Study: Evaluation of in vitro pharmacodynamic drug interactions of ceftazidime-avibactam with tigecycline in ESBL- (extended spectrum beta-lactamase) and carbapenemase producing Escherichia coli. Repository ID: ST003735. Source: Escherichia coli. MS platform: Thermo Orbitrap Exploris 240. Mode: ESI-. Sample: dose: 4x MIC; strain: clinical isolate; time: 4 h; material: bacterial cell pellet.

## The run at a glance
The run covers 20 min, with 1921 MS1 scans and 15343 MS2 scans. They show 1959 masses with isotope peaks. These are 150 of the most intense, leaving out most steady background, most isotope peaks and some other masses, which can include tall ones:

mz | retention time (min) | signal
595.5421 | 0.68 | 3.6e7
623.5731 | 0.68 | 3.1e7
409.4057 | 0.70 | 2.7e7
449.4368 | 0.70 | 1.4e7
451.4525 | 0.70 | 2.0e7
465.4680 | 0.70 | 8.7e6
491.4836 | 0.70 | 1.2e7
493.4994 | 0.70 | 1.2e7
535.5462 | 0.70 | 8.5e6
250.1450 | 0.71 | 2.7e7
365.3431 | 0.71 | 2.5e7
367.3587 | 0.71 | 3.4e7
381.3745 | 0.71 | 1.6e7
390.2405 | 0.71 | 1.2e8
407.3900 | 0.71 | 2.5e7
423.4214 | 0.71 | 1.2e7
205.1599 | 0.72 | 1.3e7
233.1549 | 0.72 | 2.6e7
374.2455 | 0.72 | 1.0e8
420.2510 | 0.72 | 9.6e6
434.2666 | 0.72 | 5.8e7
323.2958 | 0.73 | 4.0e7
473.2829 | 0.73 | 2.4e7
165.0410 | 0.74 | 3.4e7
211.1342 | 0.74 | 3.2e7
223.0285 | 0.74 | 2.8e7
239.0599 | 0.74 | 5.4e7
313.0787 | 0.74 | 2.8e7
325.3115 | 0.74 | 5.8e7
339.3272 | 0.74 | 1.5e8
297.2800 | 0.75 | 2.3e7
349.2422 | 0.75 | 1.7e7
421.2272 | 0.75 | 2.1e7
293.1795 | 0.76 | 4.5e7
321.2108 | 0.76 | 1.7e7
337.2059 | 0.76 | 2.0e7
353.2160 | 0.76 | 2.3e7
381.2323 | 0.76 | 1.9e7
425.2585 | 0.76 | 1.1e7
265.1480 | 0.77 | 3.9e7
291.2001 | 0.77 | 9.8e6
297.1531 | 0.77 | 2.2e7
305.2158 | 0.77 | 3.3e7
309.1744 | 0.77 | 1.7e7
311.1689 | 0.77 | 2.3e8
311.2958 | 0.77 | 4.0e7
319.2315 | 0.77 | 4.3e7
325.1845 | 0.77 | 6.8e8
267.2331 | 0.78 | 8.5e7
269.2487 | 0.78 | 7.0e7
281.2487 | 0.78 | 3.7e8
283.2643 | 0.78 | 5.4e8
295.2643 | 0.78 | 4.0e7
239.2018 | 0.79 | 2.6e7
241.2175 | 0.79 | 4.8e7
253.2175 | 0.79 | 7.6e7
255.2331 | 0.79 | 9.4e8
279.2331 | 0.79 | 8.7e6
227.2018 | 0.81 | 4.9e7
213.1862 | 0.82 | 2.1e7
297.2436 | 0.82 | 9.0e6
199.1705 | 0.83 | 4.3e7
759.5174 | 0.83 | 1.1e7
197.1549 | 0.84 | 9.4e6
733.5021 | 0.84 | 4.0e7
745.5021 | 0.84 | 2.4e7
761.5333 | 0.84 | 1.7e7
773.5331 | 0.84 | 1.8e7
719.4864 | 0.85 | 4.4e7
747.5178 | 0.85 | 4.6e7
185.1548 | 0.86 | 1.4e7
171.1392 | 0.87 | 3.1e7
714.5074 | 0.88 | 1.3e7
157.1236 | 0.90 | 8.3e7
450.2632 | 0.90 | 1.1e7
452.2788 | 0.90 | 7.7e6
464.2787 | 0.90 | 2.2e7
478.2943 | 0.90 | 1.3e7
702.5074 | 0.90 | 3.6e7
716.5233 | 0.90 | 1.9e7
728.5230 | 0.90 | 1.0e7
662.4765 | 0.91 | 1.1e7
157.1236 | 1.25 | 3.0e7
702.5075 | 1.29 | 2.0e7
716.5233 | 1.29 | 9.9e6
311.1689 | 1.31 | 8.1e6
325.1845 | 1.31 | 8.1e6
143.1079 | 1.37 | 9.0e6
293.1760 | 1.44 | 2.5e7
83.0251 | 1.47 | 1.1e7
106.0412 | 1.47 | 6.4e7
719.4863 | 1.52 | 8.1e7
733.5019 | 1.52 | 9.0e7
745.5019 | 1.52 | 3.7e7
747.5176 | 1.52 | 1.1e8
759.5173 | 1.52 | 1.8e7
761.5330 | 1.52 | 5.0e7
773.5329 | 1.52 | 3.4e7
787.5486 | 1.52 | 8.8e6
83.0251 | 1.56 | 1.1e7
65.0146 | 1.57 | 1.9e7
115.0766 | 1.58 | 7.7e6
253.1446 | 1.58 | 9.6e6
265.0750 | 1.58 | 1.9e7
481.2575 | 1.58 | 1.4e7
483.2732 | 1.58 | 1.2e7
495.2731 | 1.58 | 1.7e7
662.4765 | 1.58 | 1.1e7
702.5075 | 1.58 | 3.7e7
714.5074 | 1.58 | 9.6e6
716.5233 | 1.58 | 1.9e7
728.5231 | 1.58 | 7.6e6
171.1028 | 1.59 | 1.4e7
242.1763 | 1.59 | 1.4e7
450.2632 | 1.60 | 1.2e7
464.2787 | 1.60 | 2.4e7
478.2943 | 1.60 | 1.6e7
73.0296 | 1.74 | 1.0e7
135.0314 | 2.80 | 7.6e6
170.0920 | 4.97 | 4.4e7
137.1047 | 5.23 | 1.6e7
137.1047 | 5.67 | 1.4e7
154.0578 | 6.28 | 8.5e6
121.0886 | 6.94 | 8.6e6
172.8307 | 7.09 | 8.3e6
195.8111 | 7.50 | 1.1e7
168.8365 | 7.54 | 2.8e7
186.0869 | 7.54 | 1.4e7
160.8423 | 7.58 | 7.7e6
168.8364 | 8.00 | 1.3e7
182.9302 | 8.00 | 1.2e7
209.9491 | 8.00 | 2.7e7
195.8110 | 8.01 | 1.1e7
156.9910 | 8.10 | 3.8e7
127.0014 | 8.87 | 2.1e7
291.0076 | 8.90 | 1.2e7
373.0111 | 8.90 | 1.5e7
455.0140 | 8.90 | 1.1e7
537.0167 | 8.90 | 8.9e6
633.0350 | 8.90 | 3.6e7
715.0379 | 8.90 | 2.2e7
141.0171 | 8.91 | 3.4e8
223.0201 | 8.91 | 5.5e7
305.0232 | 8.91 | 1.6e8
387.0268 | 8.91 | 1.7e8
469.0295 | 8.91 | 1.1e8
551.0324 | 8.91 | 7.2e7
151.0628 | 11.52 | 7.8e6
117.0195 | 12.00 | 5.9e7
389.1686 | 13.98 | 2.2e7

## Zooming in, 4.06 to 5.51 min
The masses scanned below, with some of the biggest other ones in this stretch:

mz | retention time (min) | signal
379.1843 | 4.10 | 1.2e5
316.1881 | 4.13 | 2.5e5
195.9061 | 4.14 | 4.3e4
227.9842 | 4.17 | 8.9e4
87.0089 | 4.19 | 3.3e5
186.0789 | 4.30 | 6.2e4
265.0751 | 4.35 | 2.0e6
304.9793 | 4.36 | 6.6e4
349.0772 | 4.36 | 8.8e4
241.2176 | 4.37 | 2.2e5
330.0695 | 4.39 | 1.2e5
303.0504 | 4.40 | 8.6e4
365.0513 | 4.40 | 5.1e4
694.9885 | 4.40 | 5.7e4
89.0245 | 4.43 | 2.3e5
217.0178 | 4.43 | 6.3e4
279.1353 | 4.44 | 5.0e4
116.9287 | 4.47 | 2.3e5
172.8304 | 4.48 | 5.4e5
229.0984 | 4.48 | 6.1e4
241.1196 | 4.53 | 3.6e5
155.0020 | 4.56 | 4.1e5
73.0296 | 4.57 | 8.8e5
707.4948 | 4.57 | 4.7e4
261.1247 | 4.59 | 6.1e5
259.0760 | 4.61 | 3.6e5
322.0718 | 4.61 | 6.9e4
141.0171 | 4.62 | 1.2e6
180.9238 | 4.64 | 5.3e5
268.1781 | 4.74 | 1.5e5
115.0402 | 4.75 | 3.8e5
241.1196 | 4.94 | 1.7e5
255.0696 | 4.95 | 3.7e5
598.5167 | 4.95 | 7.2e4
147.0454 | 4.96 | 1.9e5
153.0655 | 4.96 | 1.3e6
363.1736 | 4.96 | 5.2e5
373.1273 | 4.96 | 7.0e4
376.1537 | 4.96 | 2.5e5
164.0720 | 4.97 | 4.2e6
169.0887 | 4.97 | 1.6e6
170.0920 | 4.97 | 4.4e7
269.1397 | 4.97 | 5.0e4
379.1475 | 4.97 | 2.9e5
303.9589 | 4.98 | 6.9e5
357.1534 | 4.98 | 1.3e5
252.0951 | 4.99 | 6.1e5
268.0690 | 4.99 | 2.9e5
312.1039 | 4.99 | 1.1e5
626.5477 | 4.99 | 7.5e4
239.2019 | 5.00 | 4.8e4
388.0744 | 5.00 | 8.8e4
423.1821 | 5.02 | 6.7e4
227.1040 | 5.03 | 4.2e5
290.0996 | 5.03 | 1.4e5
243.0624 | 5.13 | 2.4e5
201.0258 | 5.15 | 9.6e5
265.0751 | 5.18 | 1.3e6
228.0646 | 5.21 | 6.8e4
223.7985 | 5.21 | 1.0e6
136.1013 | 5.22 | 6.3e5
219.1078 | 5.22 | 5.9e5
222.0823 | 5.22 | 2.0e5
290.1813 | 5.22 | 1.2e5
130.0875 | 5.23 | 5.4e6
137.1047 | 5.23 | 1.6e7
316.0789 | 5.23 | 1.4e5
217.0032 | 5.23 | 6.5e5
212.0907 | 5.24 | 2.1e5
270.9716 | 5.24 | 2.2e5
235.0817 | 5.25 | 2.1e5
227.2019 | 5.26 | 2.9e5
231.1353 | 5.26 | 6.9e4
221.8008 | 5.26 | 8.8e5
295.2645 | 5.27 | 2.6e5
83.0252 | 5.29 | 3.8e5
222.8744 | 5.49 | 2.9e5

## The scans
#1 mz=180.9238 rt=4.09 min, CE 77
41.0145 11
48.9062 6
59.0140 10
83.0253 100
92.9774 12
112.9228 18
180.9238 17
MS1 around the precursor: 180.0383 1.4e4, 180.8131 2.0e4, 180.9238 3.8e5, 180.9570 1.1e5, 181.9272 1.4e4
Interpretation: No confident formula. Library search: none.

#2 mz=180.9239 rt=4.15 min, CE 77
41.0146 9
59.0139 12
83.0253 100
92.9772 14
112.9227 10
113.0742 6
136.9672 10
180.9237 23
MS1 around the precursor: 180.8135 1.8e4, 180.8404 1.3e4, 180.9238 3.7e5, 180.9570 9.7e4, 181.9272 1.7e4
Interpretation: No confident formula. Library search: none.

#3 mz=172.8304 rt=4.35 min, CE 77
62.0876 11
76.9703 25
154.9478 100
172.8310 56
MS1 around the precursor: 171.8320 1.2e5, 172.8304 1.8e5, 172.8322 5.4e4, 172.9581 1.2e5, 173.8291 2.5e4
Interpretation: Likely inorganic or metal-containing ion. This scan alone may not settle the call. (p = 0.78) The spectrum may be mixed.

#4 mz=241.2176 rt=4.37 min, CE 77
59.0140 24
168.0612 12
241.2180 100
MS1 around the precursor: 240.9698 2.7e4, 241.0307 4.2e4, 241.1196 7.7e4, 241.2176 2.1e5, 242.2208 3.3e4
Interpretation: Likely formula C15H30O2 ([M-H]-, ion C15H29O2-). This scan alone may not settle the call. (p = 0.71).
Structure candidates for C15H30O2 [M-H]-, most likely first: 0.12 Tridecyl acetate, CCCCCCCCCCCCCOC(C)=O; 0.04 tridecan-5-yl acetate, CCCCCCCCC(CCCC)OC(C)=O; 0.03 11-methyldodecyl acetate, CC(=O)OCCCCCCCCCCC(C)C; 0.03 7-methyldodecyl acetate, CCCCCC(C)CCCCCCOC(C)=O; 0.78 other
Peak formulas, by exact mass: 59.0140: C2H3O2-; 241.2180: C15H29O2- (precursor)

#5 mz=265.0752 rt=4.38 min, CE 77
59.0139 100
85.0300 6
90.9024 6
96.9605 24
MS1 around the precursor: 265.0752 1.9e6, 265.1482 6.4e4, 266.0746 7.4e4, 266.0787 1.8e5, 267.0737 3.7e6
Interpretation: Likely formula C10H18O6S ([M-H]-, ion C10H17O6S-). This scan alone may not settle the call. (p = 0.79).
Peak formulas, by exact mass: 59.0139: C2H3O2-; 85.0300: C4H5O2-; 96.9605: HO4S-

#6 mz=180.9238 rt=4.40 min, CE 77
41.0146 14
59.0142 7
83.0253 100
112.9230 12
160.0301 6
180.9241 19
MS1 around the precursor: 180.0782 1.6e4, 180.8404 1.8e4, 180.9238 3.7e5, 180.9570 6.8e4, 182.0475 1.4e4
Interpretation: No confident formula. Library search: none.

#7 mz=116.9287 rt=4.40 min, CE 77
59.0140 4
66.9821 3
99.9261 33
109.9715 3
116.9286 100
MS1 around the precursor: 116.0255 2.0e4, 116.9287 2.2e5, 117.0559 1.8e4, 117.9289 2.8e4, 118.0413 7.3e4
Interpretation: Likely inorganic or metal-containing ion. (p = 0.65)

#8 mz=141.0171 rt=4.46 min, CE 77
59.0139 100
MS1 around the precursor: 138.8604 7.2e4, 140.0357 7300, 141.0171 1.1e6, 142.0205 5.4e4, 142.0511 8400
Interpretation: Best ion formula, uncertain: C4H6NaO4-. Another ion of the same compound would help confirm this. (p = 0.82).
Peak formulas, by exact mass: 59.0139: C2H3O2- loss of C2H3NaO2

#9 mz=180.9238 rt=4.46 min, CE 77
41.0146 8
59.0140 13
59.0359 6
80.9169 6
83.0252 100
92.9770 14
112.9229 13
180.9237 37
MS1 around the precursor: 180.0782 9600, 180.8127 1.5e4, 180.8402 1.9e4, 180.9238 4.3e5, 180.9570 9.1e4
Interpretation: No confident formula. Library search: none.

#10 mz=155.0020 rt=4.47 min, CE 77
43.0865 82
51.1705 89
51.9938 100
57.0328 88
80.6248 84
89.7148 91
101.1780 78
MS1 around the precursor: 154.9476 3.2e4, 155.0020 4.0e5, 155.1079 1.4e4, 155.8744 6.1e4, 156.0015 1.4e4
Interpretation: Best ion formula, uncertain: C3H7O5S-. This scan alone may not settle the call. Some main peaks are unassigned, so the spectrum may be mixed.

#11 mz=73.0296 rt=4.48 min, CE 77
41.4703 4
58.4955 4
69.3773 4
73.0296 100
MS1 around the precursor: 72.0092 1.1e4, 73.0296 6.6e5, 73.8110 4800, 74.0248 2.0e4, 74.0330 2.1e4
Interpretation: The ion is C3H5O2-. This scan alone may not settle the call.

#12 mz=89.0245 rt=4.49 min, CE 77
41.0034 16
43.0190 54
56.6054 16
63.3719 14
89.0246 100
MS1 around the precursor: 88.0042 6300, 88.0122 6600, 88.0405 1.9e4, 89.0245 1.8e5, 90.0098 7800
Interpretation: The ion is C3H5O3-. (p = 1.00).
Peak formulas, by exact mass: 41.0034: C2HO- loss of CH4O2; 43.0190: C2H3O- loss of CH2O2; 89.0246: C3H5O3- (precursor)

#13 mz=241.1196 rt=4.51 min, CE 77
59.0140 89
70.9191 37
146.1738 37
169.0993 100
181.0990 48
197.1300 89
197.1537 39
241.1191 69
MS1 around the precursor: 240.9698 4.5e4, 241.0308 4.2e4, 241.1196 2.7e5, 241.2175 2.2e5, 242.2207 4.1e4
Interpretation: The ion is C11H17N2O4-. This scan alone may not settle the call. (p = 0.95) The spectrum may be mixed.
Peak formulas, by exact mass: 59.0140: C2H3O2-; 169.0993: C8H13N2O2- loss of C3H4O2; 181.0990: C9H13N2O2- loss of C2H4O2; 197.1300: C10H17N2O2- loss of CO2; 241.1191: C11H17N2O4- (precursor)

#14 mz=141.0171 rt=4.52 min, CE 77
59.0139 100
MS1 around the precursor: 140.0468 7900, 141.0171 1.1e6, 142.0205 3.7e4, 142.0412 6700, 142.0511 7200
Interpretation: Best ion formula, uncertain: C4H6NaO4-. Another ion of the same compound would help confirm this. (p = 0.85).
Peak formulas, by exact mass: 59.0139: C2H3O2- loss of C2H3NaO2

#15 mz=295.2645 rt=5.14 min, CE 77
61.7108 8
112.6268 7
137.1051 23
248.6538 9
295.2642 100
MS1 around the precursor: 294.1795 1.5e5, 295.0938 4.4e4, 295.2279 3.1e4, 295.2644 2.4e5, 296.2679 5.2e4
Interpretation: The ion is C19H35O2-. This scan alone may not settle the call.

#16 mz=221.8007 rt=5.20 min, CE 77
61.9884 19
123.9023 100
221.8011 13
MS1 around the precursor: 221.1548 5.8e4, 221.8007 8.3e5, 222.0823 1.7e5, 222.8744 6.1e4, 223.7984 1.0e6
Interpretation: Likely inorganic or metal-containing ion. (p = 0.65)

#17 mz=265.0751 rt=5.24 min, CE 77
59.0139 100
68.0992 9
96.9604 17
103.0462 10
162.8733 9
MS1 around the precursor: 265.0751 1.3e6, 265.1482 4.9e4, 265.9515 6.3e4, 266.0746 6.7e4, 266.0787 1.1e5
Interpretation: Best ion formula, uncertain: C10H17O6S-. (p = 0.79).
Peak formulas, by exact mass: 59.0139: C2H3O2-; 96.9604: HO4S-

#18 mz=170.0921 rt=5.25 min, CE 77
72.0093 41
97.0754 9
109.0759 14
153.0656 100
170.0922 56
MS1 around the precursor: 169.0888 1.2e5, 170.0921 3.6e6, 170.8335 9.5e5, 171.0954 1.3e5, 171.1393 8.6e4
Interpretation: Precursor loses NH3 to 153.0656. No confident formula. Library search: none.

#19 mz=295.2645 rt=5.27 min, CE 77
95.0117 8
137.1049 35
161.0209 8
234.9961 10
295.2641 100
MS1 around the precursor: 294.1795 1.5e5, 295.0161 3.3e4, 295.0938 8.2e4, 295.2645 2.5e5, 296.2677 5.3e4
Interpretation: The ion is C19H35O2-.

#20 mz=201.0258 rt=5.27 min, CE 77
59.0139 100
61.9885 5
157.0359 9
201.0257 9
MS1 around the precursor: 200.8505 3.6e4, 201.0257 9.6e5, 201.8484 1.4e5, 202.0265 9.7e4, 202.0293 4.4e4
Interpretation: Candidate ion formulas, none certain: C5H13O4S2-, score 0.29. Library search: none.

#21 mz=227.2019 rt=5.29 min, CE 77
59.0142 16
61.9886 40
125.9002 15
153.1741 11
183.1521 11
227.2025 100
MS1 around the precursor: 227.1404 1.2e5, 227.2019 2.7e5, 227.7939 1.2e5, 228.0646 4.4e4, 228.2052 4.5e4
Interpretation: Best ion formula, uncertain: C14H27O2-.

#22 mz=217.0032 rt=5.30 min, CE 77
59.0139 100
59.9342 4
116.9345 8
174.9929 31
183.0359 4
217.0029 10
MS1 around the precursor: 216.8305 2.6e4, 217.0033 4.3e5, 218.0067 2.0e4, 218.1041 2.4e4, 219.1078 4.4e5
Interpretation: Precursor loses C2H2O to 174.9929. Candidate ion formulas, none certain: C4H11O6P2-, score 0.48. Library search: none.

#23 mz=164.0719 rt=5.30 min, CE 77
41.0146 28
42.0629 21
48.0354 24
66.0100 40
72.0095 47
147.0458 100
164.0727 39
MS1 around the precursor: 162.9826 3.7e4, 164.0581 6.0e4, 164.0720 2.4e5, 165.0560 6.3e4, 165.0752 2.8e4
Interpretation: Likely formula C9H11NO2 ([M-H]-, ion C9H10NO2-). This scan alone may not settle the call. (p = 0.91).
Structure candidates for C9H11NO2 [M-H]-, most likely first: 0.43 Phenylalanine, NC(Cc1ccccc1)C(=O)O; 0.57 other
Peak formulas, by exact mass: 72.0095: C2H2NO2- loss of C7H8; 147.0458: C9H7O2- loss of NH3; 164.0727: C9H10NO2- (precursor)

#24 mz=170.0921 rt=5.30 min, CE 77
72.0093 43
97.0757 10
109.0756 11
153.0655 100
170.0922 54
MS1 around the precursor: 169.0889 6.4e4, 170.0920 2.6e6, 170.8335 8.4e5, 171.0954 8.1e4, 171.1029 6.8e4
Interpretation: Precursor loses NH3 to 153.0655. No confident formula. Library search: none.

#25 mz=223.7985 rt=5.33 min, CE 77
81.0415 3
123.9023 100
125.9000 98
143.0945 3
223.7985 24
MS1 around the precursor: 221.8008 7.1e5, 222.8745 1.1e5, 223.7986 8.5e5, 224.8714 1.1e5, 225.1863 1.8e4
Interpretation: Likely inorganic or metal-containing ion. (p = 0.65)

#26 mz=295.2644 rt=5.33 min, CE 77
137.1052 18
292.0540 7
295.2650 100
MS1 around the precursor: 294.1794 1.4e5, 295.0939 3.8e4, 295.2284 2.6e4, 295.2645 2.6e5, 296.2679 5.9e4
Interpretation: The ion is C19H35O2-. This scan alone may not settle the call.

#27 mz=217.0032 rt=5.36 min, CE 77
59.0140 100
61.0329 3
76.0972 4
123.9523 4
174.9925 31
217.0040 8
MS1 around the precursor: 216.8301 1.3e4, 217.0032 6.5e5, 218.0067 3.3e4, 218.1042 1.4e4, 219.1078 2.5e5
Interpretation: Precursor loses C2H2O to 174.9925. Candidate ion formulas, none certain: C4H11O6P2-, score 0.42. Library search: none.

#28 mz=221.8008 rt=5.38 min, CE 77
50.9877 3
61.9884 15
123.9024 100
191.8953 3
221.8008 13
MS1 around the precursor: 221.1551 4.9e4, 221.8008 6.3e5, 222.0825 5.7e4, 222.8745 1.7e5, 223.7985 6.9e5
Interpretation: Likely inorganic or metal-containing ion. (p = 0.65)

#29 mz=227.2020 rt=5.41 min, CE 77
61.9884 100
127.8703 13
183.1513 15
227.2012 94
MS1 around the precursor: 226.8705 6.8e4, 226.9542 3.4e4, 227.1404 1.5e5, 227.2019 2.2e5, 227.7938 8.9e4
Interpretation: The ion is C14H27O2-. The spectrum may be mixed.

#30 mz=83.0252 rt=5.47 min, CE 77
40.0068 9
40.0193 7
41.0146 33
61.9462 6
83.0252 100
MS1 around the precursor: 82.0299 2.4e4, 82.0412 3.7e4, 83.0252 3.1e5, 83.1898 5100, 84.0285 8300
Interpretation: Likely formula C3H4N2O ([M-H]-, ion C3H3N2O-). (p = 0.94).
Structure candidates for C3H4N2O [M-H]-, most likely first: 0.24 N-cyanoacetamide, CC(=O)NC#N; 0.76 other
Peak formulas, by exact mass: 40.0193: C2H2N- loss of HNCO; 83.0252: C3H3N2O- (precursor)

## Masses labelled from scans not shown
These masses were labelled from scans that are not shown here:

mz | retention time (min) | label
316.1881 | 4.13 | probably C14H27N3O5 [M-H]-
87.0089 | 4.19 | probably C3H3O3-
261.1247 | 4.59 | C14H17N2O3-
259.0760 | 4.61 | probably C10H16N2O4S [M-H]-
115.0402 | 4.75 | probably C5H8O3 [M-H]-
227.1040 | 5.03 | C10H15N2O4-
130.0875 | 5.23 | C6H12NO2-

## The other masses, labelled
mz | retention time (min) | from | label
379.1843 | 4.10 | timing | probably [M+NO3]- of the molecule that gives 316.1881 (C14H27N3O5)
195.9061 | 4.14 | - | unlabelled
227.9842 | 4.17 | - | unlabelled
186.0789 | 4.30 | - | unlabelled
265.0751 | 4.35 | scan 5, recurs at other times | probably C10H18O6S [M-H]- (perhaps background, or a peak's tail)
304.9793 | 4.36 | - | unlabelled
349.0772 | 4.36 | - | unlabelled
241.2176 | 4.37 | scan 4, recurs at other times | probably C15H30O2 [M-H]- (perhaps background, or a peak's tail)
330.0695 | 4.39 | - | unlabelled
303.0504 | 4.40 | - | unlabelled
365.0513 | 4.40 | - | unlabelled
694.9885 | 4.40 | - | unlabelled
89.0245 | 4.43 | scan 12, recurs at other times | C3H5O3- (perhaps background, or a peak's tail)
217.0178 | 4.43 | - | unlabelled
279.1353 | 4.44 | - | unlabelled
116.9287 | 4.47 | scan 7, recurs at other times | probably an inorganic or metal-containing ion (perhaps background, or a peak's tail)
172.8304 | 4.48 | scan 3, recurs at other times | probably an inorganic or metal-containing ion (perhaps background, or a peak's tail)
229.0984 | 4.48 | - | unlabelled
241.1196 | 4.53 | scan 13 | probably C11H17N2O4- (the spectrum may be mixed)
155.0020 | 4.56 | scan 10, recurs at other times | tentatively C3H7O5S- (the spectrum may be mixed) (perhaps background, or a peak's tail)
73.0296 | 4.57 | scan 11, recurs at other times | probably C3H5O2- (perhaps background, or a peak's tail)
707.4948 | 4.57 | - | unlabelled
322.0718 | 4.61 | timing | probably [M+NO3]- of the molecule that gives 259.0760 (C10H16N2O4S)
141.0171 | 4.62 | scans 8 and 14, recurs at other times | tentatively C4H6NaO4- (perhaps background, or a peak's tail)
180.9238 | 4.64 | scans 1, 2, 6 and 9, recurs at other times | unlabelled (perhaps background, or a peak's tail)
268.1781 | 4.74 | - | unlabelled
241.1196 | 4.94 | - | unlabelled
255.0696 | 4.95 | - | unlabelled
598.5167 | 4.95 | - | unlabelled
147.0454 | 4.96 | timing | probably an in-source fragment of the molecule that gives 164.0720 (C9H11NO2)
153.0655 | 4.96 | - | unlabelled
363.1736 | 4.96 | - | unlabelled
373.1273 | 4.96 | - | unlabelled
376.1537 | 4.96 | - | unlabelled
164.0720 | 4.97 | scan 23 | probably C9H11NO2 [M-H]-
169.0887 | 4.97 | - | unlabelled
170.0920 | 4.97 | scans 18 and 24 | unlabelled
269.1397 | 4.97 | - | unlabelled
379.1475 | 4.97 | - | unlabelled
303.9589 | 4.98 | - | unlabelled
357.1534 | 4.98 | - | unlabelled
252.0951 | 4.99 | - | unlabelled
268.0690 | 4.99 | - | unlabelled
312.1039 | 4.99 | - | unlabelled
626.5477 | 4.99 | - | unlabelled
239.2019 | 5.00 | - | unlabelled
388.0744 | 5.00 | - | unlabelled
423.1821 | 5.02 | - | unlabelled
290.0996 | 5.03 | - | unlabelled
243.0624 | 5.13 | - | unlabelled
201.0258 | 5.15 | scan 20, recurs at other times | unlabelled (perhaps background, or a peak's tail)
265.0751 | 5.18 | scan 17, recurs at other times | tentatively C10H17O6S- (perhaps background, or a peak's tail)
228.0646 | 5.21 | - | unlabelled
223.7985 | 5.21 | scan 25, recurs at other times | probably an inorganic or metal-containing ion (perhaps background, or a peak's tail)
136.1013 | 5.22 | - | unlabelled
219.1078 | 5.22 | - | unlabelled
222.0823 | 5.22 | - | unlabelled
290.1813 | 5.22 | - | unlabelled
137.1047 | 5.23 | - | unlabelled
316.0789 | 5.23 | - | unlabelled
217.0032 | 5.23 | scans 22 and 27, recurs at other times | unlabelled (perhaps background, or a peak's tail)
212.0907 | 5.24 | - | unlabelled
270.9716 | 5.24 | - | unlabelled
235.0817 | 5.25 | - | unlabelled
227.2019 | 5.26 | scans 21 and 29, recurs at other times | tentatively C14H27O2- (perhaps background, or a peak's tail)
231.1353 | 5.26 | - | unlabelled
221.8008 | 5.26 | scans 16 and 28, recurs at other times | probably an inorganic or metal-containing ion (perhaps background, or a peak's tail)
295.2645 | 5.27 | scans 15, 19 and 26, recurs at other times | probably C19H35O2- (perhaps background, or a peak's tail)
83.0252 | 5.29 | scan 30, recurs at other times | probably C3H4N2O [M-H]- (perhaps background, or a peak's tail)
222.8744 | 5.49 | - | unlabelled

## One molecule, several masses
- At 4.13 min, 2 masses probably come from one molecule, C14H27N3O5: 316.1881 [M-H]- and 379.1843 [M+NO3]-.
- At 4.61 min, 2 masses probably come from one molecule, C10H16N2O4S: 259.0760 [M-H]- and 322.0718 [M+NO3]-.
- At 4.97 min, 2 masses probably come from one molecule, C9H11NO2: 164.0720 [M-H]- and 147.0454 fragment.